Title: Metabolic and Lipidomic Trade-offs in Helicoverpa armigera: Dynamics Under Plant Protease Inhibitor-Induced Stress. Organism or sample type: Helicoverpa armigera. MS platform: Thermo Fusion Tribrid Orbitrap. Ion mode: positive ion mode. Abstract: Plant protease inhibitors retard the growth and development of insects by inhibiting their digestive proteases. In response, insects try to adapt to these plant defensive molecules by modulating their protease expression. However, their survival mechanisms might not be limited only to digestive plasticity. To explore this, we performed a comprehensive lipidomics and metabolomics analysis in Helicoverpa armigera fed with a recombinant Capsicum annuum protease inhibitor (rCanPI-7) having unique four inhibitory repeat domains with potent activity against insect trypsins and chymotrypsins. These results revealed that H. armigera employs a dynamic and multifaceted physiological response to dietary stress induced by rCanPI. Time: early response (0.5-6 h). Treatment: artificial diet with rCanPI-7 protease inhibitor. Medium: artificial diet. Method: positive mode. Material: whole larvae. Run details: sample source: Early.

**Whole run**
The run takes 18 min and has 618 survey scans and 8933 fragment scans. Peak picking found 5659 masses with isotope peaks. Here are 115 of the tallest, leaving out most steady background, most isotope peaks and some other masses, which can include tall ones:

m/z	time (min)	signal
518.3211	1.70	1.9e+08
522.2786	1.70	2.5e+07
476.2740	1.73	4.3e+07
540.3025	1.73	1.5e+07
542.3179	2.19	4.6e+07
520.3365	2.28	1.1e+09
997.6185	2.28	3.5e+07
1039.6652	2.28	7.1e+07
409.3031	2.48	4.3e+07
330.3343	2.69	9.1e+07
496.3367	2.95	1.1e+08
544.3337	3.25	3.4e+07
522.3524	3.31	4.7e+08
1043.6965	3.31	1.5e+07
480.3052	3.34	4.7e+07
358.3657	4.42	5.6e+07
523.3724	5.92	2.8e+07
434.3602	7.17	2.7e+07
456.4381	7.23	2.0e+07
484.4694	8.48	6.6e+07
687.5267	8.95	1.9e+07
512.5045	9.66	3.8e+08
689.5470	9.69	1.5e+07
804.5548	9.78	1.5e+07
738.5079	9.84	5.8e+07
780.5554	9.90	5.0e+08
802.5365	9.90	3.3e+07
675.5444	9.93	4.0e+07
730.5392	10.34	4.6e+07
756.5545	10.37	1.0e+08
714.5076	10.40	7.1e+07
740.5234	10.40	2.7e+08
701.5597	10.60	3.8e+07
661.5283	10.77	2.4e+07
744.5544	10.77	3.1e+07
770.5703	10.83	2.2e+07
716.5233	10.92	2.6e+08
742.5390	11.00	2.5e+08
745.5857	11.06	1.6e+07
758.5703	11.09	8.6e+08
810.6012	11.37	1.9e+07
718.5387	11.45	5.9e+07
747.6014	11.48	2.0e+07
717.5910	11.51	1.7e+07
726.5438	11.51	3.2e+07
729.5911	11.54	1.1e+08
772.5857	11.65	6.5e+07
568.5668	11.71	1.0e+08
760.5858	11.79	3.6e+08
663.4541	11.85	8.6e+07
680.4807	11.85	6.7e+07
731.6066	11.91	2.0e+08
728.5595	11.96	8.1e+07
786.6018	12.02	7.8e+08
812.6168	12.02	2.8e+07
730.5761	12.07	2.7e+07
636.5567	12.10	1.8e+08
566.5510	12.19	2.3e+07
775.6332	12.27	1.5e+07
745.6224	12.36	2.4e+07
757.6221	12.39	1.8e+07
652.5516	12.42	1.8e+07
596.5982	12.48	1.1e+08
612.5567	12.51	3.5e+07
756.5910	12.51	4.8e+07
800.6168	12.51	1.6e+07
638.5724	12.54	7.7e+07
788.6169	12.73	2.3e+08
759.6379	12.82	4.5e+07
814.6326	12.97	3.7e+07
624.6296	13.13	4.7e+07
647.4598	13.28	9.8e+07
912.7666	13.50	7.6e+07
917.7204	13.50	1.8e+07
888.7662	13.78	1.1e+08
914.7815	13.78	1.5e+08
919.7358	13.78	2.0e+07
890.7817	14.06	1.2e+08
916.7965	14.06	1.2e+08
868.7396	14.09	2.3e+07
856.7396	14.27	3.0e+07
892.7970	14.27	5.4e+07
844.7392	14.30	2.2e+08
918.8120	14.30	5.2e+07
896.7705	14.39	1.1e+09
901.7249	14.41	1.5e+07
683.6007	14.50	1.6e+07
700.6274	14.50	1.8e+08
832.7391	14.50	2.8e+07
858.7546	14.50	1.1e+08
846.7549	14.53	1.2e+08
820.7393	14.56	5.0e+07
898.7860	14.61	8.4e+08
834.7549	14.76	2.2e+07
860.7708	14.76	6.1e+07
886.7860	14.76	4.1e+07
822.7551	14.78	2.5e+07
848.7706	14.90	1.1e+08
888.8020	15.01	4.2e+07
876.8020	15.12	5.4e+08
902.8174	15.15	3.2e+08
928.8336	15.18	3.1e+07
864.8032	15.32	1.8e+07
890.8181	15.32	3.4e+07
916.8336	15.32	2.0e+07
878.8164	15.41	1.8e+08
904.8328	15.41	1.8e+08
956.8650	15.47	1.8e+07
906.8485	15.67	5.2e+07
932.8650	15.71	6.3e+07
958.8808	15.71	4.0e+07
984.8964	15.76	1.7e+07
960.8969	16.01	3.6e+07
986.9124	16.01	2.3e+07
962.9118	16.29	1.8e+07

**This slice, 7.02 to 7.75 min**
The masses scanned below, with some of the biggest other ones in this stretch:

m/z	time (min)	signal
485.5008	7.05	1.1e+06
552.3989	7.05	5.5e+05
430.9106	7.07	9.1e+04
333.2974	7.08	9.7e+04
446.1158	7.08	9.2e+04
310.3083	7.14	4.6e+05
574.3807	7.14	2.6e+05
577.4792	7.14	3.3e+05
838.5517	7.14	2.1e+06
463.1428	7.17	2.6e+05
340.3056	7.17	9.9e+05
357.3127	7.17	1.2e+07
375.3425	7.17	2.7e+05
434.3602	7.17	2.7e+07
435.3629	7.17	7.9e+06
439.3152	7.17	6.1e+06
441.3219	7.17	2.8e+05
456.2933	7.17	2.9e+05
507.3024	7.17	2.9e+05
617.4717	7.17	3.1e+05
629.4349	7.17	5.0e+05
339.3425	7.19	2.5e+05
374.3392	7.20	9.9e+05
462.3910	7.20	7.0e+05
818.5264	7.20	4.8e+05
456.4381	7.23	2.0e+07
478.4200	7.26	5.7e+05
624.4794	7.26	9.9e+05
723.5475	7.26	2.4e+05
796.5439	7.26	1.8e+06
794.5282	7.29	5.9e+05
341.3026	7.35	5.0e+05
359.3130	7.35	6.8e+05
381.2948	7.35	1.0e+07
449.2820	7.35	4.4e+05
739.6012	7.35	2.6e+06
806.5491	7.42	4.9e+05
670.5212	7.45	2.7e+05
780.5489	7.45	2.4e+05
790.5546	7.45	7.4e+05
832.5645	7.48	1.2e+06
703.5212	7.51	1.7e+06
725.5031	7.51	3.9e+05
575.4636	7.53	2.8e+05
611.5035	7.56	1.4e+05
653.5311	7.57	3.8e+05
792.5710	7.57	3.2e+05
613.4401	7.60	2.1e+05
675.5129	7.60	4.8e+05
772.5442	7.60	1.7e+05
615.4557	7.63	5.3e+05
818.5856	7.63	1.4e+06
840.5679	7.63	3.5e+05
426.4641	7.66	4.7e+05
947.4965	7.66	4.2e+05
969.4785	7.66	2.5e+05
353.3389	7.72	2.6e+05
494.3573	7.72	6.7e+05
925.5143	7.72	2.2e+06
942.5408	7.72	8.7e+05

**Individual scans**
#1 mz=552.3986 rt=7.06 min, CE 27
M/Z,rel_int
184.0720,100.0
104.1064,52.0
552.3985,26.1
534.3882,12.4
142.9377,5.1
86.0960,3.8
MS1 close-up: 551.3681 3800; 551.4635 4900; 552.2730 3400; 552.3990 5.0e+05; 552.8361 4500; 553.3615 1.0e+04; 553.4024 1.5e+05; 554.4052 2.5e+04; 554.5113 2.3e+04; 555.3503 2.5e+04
Ion C28H59NO7P+, likely [M+H]+ of C28H58NO7P; structure open. Likely class: Glycerophospholipids.
Annotated peaks: 104.1064 = C5H14NO+; 184.0720 = C5H15NO4P+; 534.3882 = C28H57NO6P+ loss of H2O; 552.3985 = C28H59NO7P+ precursor

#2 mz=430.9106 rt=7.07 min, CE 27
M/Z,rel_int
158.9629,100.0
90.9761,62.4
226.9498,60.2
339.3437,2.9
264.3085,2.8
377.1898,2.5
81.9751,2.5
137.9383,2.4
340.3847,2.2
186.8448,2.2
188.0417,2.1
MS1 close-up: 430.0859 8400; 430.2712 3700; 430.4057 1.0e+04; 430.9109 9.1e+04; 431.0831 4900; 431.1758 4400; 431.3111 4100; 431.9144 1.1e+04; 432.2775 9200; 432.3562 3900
Reads as salt cluster ion.

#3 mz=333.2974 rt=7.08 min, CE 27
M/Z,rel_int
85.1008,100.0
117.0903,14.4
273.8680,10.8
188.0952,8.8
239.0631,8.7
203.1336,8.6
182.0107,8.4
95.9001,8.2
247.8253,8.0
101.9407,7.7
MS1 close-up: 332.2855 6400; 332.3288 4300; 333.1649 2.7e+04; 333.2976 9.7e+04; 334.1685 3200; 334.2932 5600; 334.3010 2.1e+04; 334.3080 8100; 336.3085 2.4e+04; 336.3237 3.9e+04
Tentative composition C19H41O4+. A better scan would help confirm this.
Possible structures for C19H40O4 [M+H]+ (probability): 1-[1-(1-decoxypropan-2-yloxy)propan-2-yloxy]propan-2-ol, CCCCCCCCCCOCC(C)OCC(C)OCC(C)O: 0.10; other: 0.90
Annotated peaks: 85.1008 = C6H13+; 117.0903 = C6H13O2+

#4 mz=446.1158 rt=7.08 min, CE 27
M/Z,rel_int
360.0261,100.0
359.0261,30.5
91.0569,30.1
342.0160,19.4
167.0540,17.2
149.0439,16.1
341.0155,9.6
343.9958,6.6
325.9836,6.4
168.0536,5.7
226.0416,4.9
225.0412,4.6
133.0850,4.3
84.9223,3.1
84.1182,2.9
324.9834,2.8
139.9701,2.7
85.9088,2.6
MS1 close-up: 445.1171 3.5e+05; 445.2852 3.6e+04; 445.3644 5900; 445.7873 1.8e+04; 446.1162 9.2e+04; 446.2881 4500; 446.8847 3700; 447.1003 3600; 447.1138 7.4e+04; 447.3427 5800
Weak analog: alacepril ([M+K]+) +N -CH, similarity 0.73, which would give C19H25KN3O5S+.

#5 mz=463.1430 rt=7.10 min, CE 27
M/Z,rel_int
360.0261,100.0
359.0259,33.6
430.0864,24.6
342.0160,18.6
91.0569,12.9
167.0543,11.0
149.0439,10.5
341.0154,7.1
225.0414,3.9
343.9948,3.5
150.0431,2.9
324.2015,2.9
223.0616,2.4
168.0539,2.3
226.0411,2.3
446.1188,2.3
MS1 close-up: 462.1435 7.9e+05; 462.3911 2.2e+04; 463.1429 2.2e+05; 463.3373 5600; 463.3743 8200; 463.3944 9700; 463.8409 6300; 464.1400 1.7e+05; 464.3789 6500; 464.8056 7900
Reads as siloxane background ion. A better scan would help confirm this.

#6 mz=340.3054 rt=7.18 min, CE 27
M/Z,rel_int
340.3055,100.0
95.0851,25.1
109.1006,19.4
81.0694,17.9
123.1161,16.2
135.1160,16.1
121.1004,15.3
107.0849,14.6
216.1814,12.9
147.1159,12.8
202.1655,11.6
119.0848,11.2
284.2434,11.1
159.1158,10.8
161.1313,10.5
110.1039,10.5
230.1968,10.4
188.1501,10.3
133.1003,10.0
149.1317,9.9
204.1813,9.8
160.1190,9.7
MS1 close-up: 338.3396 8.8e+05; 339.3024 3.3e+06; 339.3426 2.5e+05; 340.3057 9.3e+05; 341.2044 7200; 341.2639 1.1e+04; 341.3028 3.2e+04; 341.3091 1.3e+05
Tentative composition C25H39+. The selected precursor is its M+1 isotope peak.

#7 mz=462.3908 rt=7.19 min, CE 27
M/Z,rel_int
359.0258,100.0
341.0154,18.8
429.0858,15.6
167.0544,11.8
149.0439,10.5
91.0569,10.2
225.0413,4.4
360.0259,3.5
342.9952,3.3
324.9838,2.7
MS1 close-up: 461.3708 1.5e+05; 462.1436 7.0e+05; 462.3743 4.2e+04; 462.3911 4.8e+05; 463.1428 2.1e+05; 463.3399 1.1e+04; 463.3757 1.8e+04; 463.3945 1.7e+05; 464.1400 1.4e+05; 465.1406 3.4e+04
Reads as siloxane background ion. The spectrum may be mixed.

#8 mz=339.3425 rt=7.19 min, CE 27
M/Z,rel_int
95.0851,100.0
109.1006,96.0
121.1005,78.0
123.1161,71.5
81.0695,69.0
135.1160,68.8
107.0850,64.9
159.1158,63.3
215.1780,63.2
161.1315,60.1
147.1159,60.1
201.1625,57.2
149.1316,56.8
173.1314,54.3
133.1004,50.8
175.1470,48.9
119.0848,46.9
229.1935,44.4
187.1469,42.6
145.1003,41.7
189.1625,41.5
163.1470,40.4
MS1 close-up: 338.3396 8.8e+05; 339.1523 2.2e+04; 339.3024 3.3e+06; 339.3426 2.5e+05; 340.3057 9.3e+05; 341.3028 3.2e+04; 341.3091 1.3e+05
Tentative composition C22H44NO+. The selected precursor is its M+1 isotope peak. The spectrum may be mixed.

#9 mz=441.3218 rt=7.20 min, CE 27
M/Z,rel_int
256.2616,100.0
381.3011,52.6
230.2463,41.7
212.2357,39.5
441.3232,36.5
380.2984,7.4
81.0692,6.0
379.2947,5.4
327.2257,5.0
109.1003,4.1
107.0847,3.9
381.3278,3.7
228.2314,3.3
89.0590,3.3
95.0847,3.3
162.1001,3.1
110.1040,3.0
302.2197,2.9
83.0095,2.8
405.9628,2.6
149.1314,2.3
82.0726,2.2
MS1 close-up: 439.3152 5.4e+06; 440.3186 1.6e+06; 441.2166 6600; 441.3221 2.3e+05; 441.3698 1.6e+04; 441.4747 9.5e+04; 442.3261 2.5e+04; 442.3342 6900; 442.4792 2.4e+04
Tentative composition C25H45O6+. This spectrum alone may not be enough to confirm it.

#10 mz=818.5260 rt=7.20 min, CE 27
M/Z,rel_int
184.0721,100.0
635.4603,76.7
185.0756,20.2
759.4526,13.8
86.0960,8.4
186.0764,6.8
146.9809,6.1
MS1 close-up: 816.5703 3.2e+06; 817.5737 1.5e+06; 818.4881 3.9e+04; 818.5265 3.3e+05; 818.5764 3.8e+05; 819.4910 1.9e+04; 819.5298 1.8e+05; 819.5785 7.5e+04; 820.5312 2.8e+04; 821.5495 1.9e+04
Tentative composition C44H78NNaO9P+. A better scan would help confirm this. The spectrum may be mixed.
Annotated peaks: 86.0960 = C5H12N+; 146.9809 = C2H5NaO4P+; 759.4526 = C41H69NaO9P+ loss of C3H9N

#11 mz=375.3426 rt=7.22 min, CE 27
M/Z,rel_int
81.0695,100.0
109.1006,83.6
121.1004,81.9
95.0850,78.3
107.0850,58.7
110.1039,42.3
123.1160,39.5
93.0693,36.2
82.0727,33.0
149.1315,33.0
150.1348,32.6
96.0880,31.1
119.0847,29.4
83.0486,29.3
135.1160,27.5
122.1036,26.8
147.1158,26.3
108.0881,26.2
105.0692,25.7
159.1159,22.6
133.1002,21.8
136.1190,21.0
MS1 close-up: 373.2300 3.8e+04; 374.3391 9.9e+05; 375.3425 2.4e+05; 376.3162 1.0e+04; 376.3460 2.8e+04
Ion formula C25H44NO+; adduct and structure open. The selected precursor is its M+1 isotope peak.

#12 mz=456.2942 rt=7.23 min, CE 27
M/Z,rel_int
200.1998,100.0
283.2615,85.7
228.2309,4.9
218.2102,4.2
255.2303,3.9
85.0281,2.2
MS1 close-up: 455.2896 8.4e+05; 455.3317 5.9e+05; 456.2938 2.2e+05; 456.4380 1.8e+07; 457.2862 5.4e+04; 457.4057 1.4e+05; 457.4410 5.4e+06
Formula candidates: C24H42NO7+, score 0.56; C28H42NO2S+, score 0.11. Assuming C24H42NO7+: assigned product ions: 283.2615 C18H35O2+, 228.2309 C14H30NO+, 218.2102 C12H28NO2+, 200.1998 C12H26NO+. The spectrum may be mixed.

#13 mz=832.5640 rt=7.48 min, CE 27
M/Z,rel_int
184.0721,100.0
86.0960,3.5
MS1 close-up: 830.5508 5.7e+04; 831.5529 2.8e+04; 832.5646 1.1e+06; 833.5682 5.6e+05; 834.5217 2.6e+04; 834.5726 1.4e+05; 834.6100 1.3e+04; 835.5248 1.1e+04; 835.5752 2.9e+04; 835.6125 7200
Tentative composition C44H83NO11P+.
Annotated peaks: 184.0721 = C5H15NO4P+

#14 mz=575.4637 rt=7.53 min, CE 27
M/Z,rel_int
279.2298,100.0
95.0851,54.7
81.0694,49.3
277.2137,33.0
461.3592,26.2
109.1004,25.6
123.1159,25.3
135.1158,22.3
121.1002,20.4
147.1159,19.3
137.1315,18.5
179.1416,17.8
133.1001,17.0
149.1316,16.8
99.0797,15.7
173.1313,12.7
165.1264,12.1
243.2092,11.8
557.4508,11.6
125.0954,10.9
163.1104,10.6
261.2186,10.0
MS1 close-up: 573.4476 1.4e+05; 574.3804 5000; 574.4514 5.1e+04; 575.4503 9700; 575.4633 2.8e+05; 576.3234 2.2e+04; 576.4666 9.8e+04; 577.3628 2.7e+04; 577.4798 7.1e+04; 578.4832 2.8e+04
Tentative composition C36H63O5+.
Annotated peaks: 81.0694 = C6H9+; 95.0851 = C7H11+; 99.0797 = C6H11O+; 109.1004 = C8H13+; 121.1002 = C9H13+; 123.1159 = C9H15+; 125.0954 = C8H13O+; 133.1001 = C10H13+; 135.1158 = C10H15+; 137.1315 = C10H17+; 147.1159 = C11H15+; 149.1316 = C11H17+; 163.1104 = C11H15O+; 165.1264 = C11H17O+; 173.1313 = C13H17+; 179.1416 = C12H19O+; 243.2092 = C18H27+; 261.2186 = C18H29O+; 277.2137 = C18H29O2+; 279.2298 = C18H31O2+; 461.3592 = C29H49O4+ loss of C7H14O; 557.4508 = C36H61O4+ loss of H2O

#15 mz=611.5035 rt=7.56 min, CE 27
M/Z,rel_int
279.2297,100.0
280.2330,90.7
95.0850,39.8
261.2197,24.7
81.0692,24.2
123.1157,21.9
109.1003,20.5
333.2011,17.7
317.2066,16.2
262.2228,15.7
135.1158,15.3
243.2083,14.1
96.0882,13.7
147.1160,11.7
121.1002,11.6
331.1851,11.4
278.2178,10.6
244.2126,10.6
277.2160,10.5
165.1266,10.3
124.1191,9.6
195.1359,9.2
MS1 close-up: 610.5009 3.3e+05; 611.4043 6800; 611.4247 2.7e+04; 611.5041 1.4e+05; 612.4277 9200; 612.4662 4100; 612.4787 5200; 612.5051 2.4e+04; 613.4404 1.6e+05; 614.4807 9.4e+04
Tentative composition C36H68NO6+. The selected precursor is its M+1 isotope peak.

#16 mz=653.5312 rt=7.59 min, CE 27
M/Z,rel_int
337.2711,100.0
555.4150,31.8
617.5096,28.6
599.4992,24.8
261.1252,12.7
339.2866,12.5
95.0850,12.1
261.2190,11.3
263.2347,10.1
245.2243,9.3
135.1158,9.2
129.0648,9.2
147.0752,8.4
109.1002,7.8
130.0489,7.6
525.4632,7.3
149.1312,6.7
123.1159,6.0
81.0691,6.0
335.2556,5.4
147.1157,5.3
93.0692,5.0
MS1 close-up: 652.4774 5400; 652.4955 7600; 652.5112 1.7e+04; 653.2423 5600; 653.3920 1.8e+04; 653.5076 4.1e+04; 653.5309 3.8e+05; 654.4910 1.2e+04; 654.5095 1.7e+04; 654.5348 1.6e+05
Tentative composition C39H73O7+.
Annotated peaks: 81.0691 = C6H9+; 93.0692 = C7H9+; 95.0850 = C7H11+; 109.1002 = C8H13+; 123.1159 = C9H15+; 135.1158 = C10H15+; 147.1157 = C11H15+; 149.1312 = C11H17+; 245.2243 = C18H29+; 261.2190 = C18H29O+; 263.2347 = C18H31O+; 335.2556 = C21H35O3+; 337.2711 = C21H37O3+; 339.2866 = C21H39O3+; 525.4632 = C36H61O2+; 599.4992 = C39H67O4+ loss of 3 H2O; 617.5096 = C39H69O5+ loss of 2 H2O

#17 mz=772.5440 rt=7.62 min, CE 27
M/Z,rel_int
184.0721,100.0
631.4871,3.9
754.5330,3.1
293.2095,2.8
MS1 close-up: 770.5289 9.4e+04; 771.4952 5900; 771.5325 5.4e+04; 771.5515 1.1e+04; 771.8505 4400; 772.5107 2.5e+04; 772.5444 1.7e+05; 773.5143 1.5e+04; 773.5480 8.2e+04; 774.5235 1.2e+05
Probably PC 34:3;O, C42H78NO9P, as [M+H]+.
Annotated peaks: 184.0721 = C5H15NO4P+

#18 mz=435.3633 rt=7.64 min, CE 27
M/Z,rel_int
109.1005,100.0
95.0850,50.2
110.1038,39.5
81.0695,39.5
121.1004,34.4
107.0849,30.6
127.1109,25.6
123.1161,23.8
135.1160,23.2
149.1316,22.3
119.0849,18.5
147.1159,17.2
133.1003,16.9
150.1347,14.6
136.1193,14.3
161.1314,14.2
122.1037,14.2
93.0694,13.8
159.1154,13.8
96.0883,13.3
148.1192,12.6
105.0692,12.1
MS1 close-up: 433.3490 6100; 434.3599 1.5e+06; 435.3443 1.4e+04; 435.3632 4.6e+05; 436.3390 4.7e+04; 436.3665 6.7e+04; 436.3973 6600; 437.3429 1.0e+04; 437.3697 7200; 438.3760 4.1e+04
Ion C27H48NO3+, likely [M+NH4]+ of C27H44O3; structure open. The selected precursor is its M+1 isotope peak.

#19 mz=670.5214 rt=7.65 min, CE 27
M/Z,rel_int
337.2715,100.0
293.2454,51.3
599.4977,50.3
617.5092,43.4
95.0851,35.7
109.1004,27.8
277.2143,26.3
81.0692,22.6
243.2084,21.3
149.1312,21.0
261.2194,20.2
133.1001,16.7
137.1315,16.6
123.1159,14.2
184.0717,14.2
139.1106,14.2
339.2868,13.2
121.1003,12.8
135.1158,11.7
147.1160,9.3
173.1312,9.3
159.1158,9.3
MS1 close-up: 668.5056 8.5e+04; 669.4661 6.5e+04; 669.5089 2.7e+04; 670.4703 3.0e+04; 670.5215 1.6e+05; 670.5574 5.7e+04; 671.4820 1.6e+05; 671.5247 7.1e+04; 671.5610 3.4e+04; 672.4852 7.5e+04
Ion C38H72NO8+, likely [M+NH4]+ of C38H68O8; structure open. A better scan would help confirm this.
Annotated peaks: 81.0692 = C6H9+; 95.0851 = C7H11+; 109.1004 = C8H13+; 121.1003 = C9H13+; 123.1159 = C9H15+; 133.1001 = C10H13+; 135.1158 = C10H15+; 137.1315 = C10H17+; 139.1106 = C9H15O+; 147.1160 = C11H15+; 149.1312 = C11H17+; 159.1158 = C12H15+; 173.1312 = C13H17+; 243.2084 = C18H27+; 261.2194 = C18H29O+; 277.2143 = C18H29O2+; 293.2454 = C19H33O2+; 337.2715 = C21H37O3+; 339.2868 = C21H39O3+

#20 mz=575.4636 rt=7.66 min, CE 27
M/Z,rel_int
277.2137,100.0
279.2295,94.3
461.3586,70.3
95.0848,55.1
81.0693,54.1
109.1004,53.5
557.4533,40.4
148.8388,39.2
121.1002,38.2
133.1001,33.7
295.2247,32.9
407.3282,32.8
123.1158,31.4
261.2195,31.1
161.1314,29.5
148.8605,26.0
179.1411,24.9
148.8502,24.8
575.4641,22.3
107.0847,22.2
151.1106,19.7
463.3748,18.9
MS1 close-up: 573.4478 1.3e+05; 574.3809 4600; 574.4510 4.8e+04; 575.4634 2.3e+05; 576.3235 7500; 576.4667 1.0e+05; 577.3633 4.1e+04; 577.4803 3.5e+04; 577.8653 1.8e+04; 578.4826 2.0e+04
Tentative composition C36H63O5+.
Annotated peaks: 81.0693 = C6H9+; 95.0848 = C7H11+; 107.0847 = C8H11+; 109.1004 = C8H13+; 121.1002 = C9H13+; 123.1158 = C9H15+; 133.1001 = C10H13+; 151.1106 = C10H15O+; 161.1314 = C12H17+; 179.1411 = C12H19O+; 261.2195 = C18H29O+; 277.2137 = C18H29O2+; 279.2295 = C18H31O2+; 295.2247 = C18H31O3+; 461.3586 = C29H49O4+ loss of C7H14O; 463.3748 = C29H51O4+ loss of C7H12O; 557.4533 = C36H61O4+ loss of H2O; 575.4641 = C36H63O5+ precursor

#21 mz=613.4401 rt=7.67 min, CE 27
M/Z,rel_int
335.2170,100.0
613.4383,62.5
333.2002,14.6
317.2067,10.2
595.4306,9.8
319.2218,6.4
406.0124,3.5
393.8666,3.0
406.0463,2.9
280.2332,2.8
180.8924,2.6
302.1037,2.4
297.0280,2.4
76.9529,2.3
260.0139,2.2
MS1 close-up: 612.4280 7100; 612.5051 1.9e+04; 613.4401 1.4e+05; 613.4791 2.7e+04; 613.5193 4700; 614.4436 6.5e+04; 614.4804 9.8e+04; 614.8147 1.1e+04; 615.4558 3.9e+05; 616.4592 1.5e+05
Tentative composition C36H62NaO6+. Another ion of the same compound would help confirm this.
Annotated peaks: 319.2218 = C18H32NaO3+; 333.2002 = C18H30NaO4+; 595.4306 = C36H60NaO5+ loss of H2O; 613.4383 = C36H62NaO6+ precursor

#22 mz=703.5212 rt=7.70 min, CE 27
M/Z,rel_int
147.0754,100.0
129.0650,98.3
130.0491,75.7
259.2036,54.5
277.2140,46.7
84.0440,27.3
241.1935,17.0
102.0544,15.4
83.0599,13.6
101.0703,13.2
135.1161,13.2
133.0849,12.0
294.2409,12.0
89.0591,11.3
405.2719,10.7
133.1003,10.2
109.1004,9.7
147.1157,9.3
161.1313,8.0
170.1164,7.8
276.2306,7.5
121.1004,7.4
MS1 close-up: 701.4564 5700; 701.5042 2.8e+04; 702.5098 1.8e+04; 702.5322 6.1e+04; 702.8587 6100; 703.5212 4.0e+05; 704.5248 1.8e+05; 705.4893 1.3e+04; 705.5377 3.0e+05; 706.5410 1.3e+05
Fragments with one fitting formula: 161.1313 C12H17+, 147.1157 C11H15+, 135.1161 C10H15+, 133.1003 C10H13+, 130.0491 C5H8NO3+, 121.1004 C9H13+, 109.1004 C8H13+, 102.0544 C4H8NO2+, 101.0703 C4H9N2O+, 89.0591 C4H9O2+, 84.0440 C4H6NO+, 83.0599 C4H7N2+.

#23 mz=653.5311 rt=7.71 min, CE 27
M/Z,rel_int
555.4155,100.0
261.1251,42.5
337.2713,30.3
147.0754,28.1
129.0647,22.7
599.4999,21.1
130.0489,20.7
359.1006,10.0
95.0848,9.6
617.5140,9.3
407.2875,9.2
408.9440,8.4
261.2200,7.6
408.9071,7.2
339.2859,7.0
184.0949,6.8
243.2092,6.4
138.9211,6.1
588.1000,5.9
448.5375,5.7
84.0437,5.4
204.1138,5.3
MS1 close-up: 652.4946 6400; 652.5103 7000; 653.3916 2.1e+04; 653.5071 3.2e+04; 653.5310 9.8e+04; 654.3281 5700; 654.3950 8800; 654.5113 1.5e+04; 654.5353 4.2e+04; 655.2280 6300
Tentative composition C39H73O7+. A better scan would help confirm this. Much of the strong signal is not assigned to this ion.

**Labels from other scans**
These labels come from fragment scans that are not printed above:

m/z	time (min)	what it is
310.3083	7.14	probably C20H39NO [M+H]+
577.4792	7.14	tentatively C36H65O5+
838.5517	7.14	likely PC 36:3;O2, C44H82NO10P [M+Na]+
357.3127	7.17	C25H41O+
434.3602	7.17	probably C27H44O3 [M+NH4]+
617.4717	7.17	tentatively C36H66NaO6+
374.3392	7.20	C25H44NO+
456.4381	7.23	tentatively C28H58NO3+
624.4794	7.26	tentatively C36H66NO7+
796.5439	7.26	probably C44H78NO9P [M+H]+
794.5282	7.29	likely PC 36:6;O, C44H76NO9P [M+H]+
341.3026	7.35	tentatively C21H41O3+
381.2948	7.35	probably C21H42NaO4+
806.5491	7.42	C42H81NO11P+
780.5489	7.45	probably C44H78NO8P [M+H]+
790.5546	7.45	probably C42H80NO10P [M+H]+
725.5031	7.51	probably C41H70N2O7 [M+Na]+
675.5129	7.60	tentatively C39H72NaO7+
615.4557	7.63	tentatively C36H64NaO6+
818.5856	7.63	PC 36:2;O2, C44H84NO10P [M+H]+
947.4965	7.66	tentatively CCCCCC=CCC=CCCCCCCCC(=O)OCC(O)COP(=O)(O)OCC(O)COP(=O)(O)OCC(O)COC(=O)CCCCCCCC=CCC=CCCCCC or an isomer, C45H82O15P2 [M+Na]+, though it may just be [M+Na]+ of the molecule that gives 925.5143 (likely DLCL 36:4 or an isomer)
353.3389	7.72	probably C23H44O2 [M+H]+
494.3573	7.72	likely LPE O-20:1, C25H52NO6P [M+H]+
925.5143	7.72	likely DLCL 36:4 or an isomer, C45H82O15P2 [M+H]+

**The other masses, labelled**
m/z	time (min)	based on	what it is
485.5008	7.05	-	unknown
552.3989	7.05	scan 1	probably C28H58NO7P [M+H]+
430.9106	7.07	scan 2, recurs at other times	probably a salt cluster ion (perhaps background, or a peak's tail)
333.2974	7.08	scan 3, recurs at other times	tentatively C19H41O4+ (perhaps background, or a peak's tail)
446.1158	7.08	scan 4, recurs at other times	unknown (perhaps background, or a peak's tail)
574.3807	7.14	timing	probably [M+Na]+ of the molecule that gives 552.3989 (C28H58NO7P)
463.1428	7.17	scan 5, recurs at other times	probably a siloxane background ion (perhaps background, or a peak's tail)
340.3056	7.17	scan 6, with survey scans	probably an isotope peak of 339.3023
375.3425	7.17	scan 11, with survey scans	probably an isotope peak of 374.3392
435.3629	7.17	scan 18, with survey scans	probably an isotope peak of 434.3602
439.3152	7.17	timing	probably [M+Na]+ of the molecule that gives 434.3602 (C27H44O3)
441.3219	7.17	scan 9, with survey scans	probably an isotope peak of 439.3152, and not the ion that its scan alone suggests
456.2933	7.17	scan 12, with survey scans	probably an isotope peak of 455.2896
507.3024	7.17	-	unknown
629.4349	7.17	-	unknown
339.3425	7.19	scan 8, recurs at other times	perhaps an isotope peak of C22H44NO+ (perhaps background, or a peak's tail)
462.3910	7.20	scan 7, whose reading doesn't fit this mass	unknown
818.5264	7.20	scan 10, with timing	probably [M+Na]+ of the molecule that gives 796.5439 (C44H78NO9P)
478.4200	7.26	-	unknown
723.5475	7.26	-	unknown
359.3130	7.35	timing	probably [M+H]+ of the molecule that gives 381.2948 (C21H42O4)
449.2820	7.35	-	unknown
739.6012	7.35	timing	probably [2M+Na]+ of the molecule that gives 381.2948 (C21H42O4)
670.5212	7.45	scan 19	probably C38H68O8 [M+NH4]+
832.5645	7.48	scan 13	tentatively C44H83NO11P+
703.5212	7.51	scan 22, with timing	probably [M+H]+ of the molecule that gives 725.5031 (C41H70N2O7)
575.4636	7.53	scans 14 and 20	tentatively C36H63O5+
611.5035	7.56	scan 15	perhaps an isotope peak of C36H68NO6+
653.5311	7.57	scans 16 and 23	tentatively C39H73O7+
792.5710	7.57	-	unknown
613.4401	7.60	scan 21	tentatively C36H62NaO6+
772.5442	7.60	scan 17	likely PC 34:3;O, C42H78NO9P [M+H]+
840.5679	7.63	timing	probably [M+Na]+ of the molecule that gives 818.5856 (PC 36:2;O2)
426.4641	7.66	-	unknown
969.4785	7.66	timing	probably [M+2Na-H]+ of the molecule that gives 925.5143 (likely DLCL 36:4 or an isomer)
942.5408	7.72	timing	probably [M+NH4]+ of the molecule that gives 925.5143 (likely DLCL 36:4 or an isomer)

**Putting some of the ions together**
- At 7.05 min, 2 masses probably come from one molecule, C28H58NO7P: 552.3989 [M+H]+ and 574.3807 [M+Na]+.
- At 7.17 min, 2 masses probably come from one molecule, C27H44O3: 434.3602 [M+NH4]+ and 439.3152 [M+Na]+.
- At 7.26 min, 2 masses probably come from one molecule, C44H78NO9P: 796.5439 [M+H]+ and 818.5264 [M+Na]+.
- At 7.35 min, 3 masses probably come from one molecule, C21H42O4: 381.2948 [M+Na]+, 359.3130 [M+H]+ and 739.6012 [2M+Na]+.
- At 7.51 min, 2 masses probably come from one molecule, C41H70N2O7: 725.5031 [M+Na]+ and 703.5212 [M+H]+.
- At 7.63 min, 2 masses probably come from one molecule, PC 36:2;O2 (C44H84NO10P): 818.5856 [M+H]+ and 840.5679 [M+Na]+.
- At 7.72 min, 3 masses probably come from one molecule, likely DLCL 36:4 or an isomer (C45H82O15P2): 925.5143 [M+H]+, 942.5408 [M+NH4]+ and 969.4785 [M+2Na-H]+.